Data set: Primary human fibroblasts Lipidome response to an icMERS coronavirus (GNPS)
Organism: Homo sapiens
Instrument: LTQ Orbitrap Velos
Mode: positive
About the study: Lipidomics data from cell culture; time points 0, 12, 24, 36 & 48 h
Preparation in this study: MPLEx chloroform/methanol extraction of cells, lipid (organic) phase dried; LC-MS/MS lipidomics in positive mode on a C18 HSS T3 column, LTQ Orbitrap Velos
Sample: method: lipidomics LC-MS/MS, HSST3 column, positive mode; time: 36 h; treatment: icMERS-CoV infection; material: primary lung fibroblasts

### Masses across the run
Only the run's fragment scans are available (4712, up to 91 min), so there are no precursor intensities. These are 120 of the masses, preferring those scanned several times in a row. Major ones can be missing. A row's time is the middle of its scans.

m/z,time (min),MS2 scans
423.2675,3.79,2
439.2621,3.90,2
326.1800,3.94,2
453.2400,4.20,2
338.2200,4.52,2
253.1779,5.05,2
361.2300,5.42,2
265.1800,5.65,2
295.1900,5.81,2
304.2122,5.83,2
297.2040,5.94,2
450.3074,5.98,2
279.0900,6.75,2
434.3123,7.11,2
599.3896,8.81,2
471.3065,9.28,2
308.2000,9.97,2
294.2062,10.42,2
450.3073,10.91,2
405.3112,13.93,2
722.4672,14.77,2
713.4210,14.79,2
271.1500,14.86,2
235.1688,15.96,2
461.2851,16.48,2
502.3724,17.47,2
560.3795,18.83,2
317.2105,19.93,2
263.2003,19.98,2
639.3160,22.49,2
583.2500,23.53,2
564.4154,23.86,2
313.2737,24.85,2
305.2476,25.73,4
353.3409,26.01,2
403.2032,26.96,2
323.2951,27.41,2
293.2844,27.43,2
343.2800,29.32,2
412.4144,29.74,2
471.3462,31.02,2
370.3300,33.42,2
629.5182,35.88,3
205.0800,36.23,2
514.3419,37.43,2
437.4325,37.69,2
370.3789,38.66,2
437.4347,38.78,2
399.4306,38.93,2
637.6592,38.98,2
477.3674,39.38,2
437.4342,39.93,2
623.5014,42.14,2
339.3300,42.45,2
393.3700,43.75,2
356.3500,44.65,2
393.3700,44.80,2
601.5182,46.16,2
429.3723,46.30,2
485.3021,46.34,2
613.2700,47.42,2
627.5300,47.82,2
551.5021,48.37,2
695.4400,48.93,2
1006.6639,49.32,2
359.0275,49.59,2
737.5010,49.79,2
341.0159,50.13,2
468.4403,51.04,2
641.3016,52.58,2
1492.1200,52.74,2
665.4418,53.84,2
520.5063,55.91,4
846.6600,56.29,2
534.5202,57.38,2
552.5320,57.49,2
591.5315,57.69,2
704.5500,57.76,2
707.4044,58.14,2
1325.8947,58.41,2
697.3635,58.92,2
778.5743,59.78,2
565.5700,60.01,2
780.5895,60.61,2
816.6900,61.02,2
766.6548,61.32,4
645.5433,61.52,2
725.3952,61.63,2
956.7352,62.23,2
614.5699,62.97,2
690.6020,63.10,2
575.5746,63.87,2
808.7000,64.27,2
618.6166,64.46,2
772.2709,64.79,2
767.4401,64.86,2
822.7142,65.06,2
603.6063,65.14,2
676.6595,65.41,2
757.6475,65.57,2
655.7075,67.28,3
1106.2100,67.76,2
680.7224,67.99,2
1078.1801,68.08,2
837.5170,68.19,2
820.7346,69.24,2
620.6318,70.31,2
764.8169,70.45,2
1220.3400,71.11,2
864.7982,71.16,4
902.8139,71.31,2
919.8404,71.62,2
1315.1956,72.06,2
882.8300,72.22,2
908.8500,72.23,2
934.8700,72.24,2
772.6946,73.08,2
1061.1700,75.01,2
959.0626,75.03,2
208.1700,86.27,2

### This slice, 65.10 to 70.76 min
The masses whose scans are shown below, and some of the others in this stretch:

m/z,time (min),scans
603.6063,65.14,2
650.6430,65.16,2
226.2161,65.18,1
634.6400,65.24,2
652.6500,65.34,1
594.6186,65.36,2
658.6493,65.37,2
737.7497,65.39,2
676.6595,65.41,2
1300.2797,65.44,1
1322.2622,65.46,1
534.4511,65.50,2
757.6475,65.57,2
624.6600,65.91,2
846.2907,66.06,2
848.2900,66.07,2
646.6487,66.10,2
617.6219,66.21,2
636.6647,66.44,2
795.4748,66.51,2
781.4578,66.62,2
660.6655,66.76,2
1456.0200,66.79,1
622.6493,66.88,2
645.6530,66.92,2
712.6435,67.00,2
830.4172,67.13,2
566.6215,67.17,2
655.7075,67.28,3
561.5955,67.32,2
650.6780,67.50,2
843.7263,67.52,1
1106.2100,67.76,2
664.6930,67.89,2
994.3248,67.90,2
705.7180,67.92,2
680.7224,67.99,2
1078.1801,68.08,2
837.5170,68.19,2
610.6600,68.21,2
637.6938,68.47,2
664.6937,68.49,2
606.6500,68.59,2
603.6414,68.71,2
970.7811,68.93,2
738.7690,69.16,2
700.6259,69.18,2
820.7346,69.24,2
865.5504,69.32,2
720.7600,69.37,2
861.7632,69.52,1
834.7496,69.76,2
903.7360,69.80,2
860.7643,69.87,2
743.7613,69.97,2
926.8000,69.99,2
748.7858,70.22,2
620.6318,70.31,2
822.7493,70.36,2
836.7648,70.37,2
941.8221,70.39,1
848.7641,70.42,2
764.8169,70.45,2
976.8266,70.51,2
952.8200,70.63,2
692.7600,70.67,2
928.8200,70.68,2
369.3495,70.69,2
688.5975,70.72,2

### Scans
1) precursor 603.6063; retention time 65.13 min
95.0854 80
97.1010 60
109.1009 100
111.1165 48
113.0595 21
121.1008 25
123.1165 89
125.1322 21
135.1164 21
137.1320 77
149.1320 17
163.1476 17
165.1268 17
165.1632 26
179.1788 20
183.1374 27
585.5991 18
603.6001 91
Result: Losses from the precursor: H2O to 585.5991. Tentative formulas, best first: C41H79O2+, score 0.90. Assuming C41H79O2+: assigned ions: 585.5991 C41H77O+, 183.1374 C11H19O2+, 179.1788 C13H23+, 165.1632 C12H21+, 165.1268 C11H17O+, 163.1476 C12H19+, 149.1320 C11H17+, 137.1320 C10H17+, 135.1164 C10H15+, 125.1322 C9H17+, 123.1165 C9H15+, 121.1008 C9H13+, 113.0595 C6H9O2+, 111.1165 C8H15+, 109.1009 C8H13+, 97.1010 C7H13+, 95.0854 C7H11+.

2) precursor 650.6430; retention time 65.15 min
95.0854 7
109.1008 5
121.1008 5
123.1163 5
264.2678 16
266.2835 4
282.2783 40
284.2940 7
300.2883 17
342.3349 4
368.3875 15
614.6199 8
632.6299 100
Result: Tentatively the lipid Cer 42:1;O2 (C42H83NO3, [M+H]+).
Annotated peaks: 95.0854: C7H11+; 109.1008: C8H13+; 121.1008: C9H13+; 123.1163: C9H15+; 264.2678: C18H34N+; 266.2835: C18H36N+; 282.2783: C18H36NO+; 284.2940: C18H38NO+; 300.2883: C18H38NO2+; 342.3349: C21H44NO2+; 368.3875: C24H50NO+; 614.6199: C42H80NO+ (2 H2O lost); 632.6299: C42H82NO2+ (H2O lost)

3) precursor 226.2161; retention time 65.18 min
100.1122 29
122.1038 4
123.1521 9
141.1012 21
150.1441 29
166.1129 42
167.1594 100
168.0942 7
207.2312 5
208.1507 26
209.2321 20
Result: Ion formula probably C14H28NO+. A better scan would help confirm this. Some main peaks are unassigned, so the spectrum may be mixed.

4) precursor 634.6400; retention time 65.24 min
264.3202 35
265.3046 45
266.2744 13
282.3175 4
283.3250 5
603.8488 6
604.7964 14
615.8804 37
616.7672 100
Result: Likely inorganic or metal-containing ion. A better scan would help confirm this.

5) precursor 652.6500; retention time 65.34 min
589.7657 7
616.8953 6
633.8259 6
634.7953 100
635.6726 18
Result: Ion formula probably C42H84NO3+. What was isolated is the M+2 isotope of that ion.

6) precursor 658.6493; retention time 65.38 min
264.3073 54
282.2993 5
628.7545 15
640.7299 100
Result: The ion is C44H84NO2+. A better scan would help confirm this. Some main peaks are unassigned, so the spectrum may be mixed.

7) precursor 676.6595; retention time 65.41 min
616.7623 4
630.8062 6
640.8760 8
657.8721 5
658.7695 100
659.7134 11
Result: The ion is C44H86NO3+. A better scan would help confirm this.

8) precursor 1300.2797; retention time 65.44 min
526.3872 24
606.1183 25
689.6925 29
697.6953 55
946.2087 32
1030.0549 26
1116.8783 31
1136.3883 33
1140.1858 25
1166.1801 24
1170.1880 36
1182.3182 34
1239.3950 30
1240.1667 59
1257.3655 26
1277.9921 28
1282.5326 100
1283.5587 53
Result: Ion formula probably C84H167N2O6+. This ion alone may not settle the call. Some main peaks are unassigned, so the spectrum may be mixed.

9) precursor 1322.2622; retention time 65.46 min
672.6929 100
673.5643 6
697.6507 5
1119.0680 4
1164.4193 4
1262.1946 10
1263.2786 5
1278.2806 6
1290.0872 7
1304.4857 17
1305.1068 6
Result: Ion formula probably C84H166N2NaO6+. This ion alone may not settle the call. Some main peaks are unassigned, so the spectrum may be mixed.

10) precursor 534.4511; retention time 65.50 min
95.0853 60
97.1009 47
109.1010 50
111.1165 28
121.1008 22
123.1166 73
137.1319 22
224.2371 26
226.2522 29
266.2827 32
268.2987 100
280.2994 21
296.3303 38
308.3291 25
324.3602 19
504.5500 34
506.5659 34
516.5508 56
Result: Small ions: 137.1319 C10H17+, 123.1166 C9H15+, 121.1008 C9H13+, 111.1165 C8H15+, 109.1010 C8H13+, 97.1009 C7H13+, 95.0853 C7H11+. Tentative formulas, best first: C33H60NO4+, score 0.37.

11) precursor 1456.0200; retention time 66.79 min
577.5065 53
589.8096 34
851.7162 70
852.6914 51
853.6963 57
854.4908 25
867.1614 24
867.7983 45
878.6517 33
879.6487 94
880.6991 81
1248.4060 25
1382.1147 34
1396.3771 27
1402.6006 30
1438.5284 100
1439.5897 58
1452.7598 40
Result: Ion formula probably C81H149O17P2+. This ion alone may not settle the call. Some main peaks are unassigned, so the spectrum may be mixed.

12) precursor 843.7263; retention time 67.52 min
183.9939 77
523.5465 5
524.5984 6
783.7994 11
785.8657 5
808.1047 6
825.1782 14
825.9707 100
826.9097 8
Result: Ion formula probably C49H100N2O6P+. A better scan would help confirm this.

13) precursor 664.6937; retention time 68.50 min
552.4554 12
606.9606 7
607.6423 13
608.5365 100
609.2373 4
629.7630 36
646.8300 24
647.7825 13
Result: Ion formula probably C44H90NO2+. This ion alone may not settle the call. Some main peaks are unassigned, so the spectrum may be mixed.

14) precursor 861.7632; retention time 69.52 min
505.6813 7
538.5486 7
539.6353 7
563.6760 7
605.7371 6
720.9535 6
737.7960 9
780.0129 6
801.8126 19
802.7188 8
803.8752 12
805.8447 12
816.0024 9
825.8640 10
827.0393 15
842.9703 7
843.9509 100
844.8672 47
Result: Ion formula probably C53H101N2O6+. This ion alone may not settle the call.

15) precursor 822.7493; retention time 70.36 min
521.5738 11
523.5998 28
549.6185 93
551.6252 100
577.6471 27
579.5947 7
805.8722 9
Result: The ion is C51H100NO6+. A better scan would help confirm this.

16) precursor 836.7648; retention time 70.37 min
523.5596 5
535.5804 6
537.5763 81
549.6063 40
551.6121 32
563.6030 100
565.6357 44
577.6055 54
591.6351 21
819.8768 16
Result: The ion is C52H102NO6+. A better scan would help confirm this.

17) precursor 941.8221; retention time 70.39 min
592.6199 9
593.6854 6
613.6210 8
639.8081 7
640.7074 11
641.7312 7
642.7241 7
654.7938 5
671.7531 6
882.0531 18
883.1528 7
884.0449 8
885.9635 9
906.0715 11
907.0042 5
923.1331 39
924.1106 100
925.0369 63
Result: Ion formula probably C59H109N2O6+. This ion alone may not settle the call. Some main peaks are unassigned, so the spectrum may be mixed.

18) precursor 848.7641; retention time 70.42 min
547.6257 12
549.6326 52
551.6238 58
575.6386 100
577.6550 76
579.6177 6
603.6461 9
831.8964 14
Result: The ion is C53H102NO6+. Class: Glycerolipids. A better scan would help confirm this.
Annotated peaks: 549.6326: C39H81+; 603.6461: C42H83O+

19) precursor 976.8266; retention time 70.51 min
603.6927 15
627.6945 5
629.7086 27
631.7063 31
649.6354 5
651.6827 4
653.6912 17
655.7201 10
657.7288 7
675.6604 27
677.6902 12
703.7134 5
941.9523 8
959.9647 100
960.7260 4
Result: Ion formula probably C63H110NO6+.

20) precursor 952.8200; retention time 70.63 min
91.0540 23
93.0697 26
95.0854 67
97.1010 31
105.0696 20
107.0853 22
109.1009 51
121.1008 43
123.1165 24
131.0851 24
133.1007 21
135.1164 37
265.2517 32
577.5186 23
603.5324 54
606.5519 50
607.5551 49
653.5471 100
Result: Small ions: 135.1164 C10H15+, 133.1007 C10H13+, 131.0851 C10H11+, 123.1165 C9H15+, 121.1008 C9H13+, 109.1009 C8H13+, 107.0853 C8H11+, 105.0696 C8H9+, 97.1010 C7H13+, 95.0854 C7H11+, 93.0697 C7H9+, 91.0540 C7H7+.

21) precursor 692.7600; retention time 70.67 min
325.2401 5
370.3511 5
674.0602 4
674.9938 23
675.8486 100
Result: Likely inorganic or metal-containing ion. A better scan would help confirm this.

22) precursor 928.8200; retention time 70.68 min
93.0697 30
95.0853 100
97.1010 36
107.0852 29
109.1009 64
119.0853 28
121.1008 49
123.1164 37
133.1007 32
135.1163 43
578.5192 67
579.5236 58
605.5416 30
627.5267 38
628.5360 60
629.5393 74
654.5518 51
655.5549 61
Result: Small ions: 135.1163 C10H15+, 133.1007 C10H13+, 123.1164 C9H15+, 121.1008 C9H13+, 119.0853 C9H11+, 109.1009 C8H13+, 107.0852 C8H11+, 97.1010 C7H13+, 95.0853 C7H11+, 93.0697 C7H9+.

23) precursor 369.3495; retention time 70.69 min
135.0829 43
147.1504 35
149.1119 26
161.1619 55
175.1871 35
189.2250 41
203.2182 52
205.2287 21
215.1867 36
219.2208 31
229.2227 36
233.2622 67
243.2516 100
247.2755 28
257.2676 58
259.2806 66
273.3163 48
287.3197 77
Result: The ion is C27H45+. A better scan would help confirm this. Some main peaks are unassigned, so the spectrum may be mixed.

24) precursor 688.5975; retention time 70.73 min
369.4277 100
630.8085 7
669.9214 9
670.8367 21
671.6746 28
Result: Ion formula probably C47H78NO2+. A better scan would help confirm this. Some main peaks are unassigned, so the spectrum may be mixed.

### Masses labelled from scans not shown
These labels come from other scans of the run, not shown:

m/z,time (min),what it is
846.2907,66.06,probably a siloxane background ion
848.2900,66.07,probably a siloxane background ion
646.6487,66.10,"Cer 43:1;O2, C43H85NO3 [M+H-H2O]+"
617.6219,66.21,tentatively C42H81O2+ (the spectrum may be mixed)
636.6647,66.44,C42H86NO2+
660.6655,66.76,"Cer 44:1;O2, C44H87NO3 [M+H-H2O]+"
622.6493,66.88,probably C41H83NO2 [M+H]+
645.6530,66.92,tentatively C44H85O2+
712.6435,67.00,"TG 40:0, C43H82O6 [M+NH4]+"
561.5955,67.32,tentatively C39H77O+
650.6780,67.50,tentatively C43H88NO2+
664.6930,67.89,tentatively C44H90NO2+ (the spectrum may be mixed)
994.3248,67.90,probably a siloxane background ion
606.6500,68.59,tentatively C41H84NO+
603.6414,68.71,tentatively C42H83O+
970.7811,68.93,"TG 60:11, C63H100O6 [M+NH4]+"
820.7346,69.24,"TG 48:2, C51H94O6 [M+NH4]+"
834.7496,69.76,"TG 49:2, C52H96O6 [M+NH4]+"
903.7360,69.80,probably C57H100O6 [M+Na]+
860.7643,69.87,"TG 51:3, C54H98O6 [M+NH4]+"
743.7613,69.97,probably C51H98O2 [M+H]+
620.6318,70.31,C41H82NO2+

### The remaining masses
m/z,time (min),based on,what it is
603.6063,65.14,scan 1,unknown
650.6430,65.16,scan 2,"tentatively Cer 42:1;O2, C42H83NO3 [M+H]+"
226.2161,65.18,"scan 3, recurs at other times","tentatively C14H28NO+ (the spectrum may be mixed) (perhaps background, or a peak's tail)"
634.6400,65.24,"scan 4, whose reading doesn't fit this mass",unknown
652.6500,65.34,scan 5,perhaps an isotope peak of C42H84NO3+
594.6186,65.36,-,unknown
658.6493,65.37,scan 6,probably C44H84NO2+ (the spectrum may be mixed)
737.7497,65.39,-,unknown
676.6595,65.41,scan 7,probably C44H86NO3+
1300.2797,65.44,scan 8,tentatively C84H167N2O6+ (the spectrum may be mixed)
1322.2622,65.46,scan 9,tentatively C84H166N2NaO6+ (the spectrum may be mixed)
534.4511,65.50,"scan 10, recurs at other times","unknown (perhaps background, or a peak's tail)"
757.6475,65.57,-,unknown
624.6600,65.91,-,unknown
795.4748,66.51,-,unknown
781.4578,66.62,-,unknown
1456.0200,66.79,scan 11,tentatively C81H149O17P2+ (the spectrum may be mixed)
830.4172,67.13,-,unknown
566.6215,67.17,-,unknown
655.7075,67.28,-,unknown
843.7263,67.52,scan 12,tentatively C49H100N2O6P+
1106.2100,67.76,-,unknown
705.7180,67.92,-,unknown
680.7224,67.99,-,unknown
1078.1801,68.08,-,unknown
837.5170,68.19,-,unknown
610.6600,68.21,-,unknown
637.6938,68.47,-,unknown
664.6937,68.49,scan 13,tentatively C44H90NO2+ (the spectrum may be mixed)
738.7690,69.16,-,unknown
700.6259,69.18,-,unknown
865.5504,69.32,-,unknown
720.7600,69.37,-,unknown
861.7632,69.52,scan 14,tentatively C53H101N2O6+
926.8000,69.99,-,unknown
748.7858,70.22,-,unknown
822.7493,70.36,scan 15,probably C51H100NO6+
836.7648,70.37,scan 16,probably C52H102NO6+
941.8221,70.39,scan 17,tentatively C59H109N2O6+ (the spectrum may be mixed)
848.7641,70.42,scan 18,probably C53H102NO6+
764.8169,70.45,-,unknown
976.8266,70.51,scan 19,tentatively C63H110NO6+
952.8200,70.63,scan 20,unknown
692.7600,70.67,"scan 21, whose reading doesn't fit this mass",unknown
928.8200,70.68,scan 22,unknown
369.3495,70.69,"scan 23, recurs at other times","probably C27H45+ (the spectrum may be mixed) (perhaps background, or a peak's tail)"
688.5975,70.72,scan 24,tentatively C47H78NO2+ (the spectrum may be mixed)